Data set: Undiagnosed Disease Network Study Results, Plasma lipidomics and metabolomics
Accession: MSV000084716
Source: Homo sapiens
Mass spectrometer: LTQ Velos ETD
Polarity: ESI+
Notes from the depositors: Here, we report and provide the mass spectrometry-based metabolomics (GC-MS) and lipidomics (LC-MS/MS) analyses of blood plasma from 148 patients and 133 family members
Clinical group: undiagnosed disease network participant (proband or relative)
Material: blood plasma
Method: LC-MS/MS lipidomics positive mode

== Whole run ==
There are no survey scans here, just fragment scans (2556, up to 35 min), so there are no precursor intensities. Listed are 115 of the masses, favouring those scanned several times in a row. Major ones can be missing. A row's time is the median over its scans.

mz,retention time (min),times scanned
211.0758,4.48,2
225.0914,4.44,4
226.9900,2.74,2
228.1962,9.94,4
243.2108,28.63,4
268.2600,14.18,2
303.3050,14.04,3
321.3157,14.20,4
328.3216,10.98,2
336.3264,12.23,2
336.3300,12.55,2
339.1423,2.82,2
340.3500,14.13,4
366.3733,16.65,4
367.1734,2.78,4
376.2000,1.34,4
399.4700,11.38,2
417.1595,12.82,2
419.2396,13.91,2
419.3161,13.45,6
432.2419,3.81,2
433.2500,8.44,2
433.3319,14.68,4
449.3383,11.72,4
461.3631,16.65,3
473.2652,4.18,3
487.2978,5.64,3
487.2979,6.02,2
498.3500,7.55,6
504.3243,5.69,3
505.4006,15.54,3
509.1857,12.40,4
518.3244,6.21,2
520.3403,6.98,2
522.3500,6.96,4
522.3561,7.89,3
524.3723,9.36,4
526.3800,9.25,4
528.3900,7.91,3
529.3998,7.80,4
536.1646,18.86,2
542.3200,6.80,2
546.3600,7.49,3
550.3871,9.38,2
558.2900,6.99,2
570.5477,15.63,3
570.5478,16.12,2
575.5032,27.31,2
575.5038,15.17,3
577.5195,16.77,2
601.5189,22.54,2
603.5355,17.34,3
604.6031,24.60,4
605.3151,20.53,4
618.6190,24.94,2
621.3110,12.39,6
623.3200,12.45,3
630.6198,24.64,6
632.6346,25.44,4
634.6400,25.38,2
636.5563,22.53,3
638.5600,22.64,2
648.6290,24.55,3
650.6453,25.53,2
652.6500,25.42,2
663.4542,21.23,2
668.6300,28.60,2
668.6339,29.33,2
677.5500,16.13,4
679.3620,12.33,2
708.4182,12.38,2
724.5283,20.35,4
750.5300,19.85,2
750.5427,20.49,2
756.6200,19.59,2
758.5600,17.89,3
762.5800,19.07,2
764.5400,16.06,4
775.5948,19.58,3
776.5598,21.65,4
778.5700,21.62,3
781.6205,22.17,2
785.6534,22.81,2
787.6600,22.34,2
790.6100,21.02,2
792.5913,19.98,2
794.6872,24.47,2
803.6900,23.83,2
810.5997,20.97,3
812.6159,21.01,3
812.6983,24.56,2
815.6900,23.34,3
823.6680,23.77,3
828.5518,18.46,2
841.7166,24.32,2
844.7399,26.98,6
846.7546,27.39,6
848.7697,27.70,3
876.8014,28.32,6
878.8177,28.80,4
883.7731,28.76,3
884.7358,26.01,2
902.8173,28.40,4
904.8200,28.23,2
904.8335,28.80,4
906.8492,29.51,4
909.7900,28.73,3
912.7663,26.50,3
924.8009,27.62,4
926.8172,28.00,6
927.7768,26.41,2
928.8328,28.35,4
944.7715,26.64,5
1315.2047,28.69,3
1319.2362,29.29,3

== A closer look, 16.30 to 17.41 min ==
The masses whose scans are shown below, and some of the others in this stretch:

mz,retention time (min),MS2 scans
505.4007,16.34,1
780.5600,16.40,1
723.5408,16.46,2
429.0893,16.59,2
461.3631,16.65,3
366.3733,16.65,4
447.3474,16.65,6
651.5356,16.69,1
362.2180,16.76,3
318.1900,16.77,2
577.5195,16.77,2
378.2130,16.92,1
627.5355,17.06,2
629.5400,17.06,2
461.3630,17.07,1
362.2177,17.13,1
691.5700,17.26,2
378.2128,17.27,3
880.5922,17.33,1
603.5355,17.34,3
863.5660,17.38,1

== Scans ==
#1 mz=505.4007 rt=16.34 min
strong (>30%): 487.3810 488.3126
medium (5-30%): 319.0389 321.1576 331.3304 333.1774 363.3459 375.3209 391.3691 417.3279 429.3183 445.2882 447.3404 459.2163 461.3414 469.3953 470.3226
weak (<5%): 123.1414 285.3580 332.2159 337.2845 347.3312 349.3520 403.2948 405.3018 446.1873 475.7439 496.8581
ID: Tentative composition C30H53N2O4+. This scan alone may not settle the call.

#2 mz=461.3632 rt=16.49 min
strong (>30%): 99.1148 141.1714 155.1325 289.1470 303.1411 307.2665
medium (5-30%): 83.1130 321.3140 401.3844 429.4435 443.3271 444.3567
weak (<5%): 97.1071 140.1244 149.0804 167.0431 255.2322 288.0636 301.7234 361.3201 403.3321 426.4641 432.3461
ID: Tentative composition C29H49O4+. This scan alone may not settle the call. Much of the strong signal is not assigned to this ion.

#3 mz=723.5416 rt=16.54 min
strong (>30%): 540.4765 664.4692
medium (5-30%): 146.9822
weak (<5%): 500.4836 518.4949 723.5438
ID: Mass differences fit C3H9N to 664.4692. A weak lead: SM 34:2;O2, C39H77N2O6P, [M+Na]+.

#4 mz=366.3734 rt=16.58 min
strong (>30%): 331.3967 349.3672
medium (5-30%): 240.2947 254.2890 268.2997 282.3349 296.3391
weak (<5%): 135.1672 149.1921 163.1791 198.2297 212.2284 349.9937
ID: Composition C24H48NO+; not identified further. This scan alone may not settle the call.

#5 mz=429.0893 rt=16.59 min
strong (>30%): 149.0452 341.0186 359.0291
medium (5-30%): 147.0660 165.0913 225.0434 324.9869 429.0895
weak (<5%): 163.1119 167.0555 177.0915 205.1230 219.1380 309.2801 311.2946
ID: Likely siloxane background ion.

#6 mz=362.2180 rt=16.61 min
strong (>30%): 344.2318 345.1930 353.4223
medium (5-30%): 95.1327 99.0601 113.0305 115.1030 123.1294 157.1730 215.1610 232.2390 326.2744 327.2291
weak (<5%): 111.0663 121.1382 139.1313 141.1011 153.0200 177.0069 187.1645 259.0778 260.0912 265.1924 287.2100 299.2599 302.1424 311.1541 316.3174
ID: Mass differences fit NH3 to 345.1930. Composition C17H32NO7+; not identified further. This scan alone may not settle the call.

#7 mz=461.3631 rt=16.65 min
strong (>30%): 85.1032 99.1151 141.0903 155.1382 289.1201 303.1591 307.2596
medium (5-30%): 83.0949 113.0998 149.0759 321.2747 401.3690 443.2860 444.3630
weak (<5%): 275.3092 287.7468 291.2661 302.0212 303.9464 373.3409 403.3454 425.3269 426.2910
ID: Tentative composition C29H49O4+. This scan alone may not settle the call. Much of the strong signal is not assigned to this ion.

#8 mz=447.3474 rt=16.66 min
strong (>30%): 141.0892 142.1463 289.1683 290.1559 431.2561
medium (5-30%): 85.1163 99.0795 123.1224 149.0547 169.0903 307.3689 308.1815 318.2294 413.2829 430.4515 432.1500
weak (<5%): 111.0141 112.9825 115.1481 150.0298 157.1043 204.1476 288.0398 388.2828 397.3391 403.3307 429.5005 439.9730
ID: Tentative composition C28H47O4+. Much of the strong signal is not assigned to this ion.

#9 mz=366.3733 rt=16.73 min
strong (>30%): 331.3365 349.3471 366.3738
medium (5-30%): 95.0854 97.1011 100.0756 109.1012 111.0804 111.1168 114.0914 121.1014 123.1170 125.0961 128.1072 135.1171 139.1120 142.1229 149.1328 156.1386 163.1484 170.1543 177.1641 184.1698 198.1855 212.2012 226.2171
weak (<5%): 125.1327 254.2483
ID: C24H48NO+; most likely C24H47NO as [M+H]+. No structure assigned. Likely class: Fatty Acyls.

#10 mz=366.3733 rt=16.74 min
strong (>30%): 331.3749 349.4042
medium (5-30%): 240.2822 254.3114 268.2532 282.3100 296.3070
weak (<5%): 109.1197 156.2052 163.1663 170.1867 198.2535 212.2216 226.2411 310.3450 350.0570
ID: Composition C24H48NO+; not identified further. This scan alone may not settle the call. Much of the strong signal is not assigned to this ion.

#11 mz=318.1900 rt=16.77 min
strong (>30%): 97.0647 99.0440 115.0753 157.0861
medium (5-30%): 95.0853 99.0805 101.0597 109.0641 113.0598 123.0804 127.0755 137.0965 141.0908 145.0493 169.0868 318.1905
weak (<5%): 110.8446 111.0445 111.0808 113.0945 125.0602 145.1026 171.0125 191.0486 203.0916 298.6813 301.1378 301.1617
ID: C15H28NO6+; most likely C15H24O6 as [M+NH4]+. No structure assigned.
Candidates for C15H24O6 [M+NH4]+, with the chance of each: CC=COC1C(C2COC(C)(C)O2)OC2OC(C)(C)OC21, p=11% | something else, p=89%

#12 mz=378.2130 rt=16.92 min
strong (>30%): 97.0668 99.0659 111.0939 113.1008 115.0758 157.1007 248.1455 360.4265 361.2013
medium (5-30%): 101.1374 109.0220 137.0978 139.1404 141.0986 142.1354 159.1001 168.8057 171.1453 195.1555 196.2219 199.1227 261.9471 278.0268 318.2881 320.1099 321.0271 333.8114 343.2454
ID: Fragments with one fitting formula: 157.1007 C12H13+, 115.0758 C6H11O2+, 99.0659 C3H7N4+. No confident formula. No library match.

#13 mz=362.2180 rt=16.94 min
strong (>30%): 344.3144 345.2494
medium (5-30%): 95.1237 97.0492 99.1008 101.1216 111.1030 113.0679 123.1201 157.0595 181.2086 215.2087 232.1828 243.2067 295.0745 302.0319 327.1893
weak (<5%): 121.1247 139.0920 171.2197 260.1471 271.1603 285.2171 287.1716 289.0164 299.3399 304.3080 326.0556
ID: Tentative composition C17H32NO7+. This scan alone may not settle the call.

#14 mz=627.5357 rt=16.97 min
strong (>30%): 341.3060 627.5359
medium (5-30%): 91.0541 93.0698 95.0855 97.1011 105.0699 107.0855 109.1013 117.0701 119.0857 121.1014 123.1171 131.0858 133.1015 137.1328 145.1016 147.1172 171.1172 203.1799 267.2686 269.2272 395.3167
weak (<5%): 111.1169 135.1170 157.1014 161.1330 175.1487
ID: Tentative composition C41H71O4+.

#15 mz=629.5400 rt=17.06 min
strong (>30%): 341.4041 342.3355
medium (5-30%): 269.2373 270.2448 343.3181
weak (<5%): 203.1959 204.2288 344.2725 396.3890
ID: Tentative composition C41H71O4+. What was isolated is the M+2 isotope of that ion.

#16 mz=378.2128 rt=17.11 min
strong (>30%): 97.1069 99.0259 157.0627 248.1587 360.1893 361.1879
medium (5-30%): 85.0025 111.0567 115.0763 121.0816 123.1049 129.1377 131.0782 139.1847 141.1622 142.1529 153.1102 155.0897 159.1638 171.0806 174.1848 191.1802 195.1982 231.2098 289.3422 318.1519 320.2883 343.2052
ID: Mass differences fit NH3 to 361.1879. Fragments with one fitting formula: 174.1848 C10H24NO+, 115.0763 C6H11O2+. No confident formula. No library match.

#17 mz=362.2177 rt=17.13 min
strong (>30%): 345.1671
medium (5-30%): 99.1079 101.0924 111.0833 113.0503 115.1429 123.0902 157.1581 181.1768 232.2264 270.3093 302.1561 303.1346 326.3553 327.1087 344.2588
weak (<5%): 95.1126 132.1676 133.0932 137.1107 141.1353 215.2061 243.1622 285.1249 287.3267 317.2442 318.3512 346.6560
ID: Tentative composition C17H32NO7+. This scan alone may not settle the call.

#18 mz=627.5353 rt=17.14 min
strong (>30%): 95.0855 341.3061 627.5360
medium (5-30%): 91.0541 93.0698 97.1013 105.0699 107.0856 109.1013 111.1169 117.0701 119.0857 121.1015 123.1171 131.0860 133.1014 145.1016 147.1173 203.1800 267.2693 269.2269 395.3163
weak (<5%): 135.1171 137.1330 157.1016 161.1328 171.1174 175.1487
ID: Tentative composition C41H71O4+.

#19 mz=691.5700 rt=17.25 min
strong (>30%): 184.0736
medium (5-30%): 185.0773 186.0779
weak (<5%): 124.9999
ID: Likely inorganic or metal-containing ion. This scan alone may not settle the call.

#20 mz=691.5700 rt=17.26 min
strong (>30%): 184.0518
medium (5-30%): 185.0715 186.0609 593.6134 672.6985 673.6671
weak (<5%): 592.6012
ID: Likely inorganic or metal-containing ion. This scan alone may not settle the call.

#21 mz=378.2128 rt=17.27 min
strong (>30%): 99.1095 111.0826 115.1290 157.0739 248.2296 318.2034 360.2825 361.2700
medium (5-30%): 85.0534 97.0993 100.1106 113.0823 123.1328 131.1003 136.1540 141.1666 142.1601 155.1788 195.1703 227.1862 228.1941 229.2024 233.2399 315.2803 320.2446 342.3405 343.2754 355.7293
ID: Fragments with one fitting formula: 155.1788 C11H23+, 142.1601 C9H20N+. No confident formula. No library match.

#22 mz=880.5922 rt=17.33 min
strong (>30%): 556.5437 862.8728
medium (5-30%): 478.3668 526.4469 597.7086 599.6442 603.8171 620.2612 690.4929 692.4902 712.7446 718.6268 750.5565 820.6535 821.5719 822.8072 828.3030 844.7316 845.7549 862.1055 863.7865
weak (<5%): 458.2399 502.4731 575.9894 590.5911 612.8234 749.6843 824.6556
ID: Probably PI 36:2, C45H83O13P, as [M+NH4]+. This scan alone may not settle the call.

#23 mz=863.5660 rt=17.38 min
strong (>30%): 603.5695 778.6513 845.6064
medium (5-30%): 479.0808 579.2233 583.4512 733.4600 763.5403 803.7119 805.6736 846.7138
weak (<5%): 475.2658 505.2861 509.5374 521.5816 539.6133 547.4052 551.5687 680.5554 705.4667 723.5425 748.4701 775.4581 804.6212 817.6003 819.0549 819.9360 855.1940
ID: Tentative composition C45H84O13P+. This scan alone may not settle the call.

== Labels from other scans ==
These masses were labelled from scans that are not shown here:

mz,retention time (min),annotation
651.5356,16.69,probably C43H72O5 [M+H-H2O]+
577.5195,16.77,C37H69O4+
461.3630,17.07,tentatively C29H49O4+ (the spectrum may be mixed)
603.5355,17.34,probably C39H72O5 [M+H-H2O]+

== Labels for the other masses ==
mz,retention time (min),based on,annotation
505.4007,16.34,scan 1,tentatively C30H53N2O4+
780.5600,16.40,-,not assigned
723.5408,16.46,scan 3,"tentatively SM 34:2;O2, C39H77N2O6P [M+Na]+"
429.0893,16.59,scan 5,probably a siloxane background ion
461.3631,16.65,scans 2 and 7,tentatively C29H49O4+ (the spectrum may be mixed)
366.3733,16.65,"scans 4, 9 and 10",probably C24H47NO [M+H]+
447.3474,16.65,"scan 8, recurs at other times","tentatively C28H47O4+ (the spectrum may be mixed) (perhaps background, or a peak's tail)"
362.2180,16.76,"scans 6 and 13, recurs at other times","probably C17H32NO7+ (perhaps background, or a peak's tail)"
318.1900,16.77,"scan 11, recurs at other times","probably C15H24O6 [M+NH4]+ (perhaps background, or a peak's tail)"
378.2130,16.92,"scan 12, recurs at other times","not assigned (perhaps background, or a peak's tail)"
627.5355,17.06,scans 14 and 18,tentatively C41H71O4+
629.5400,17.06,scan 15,perhaps an isotope peak of C41H71O4+
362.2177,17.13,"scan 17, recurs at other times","tentatively C17H32NO7+ (perhaps background, or a peak's tail)"
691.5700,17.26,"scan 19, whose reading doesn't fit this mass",not assigned
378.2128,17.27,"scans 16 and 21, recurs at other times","not assigned (perhaps background, or a peak's tail)"
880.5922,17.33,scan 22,"likely PI 36:2, C45H83O13P [M+NH4]+"
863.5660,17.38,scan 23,tentatively C45H84O13P+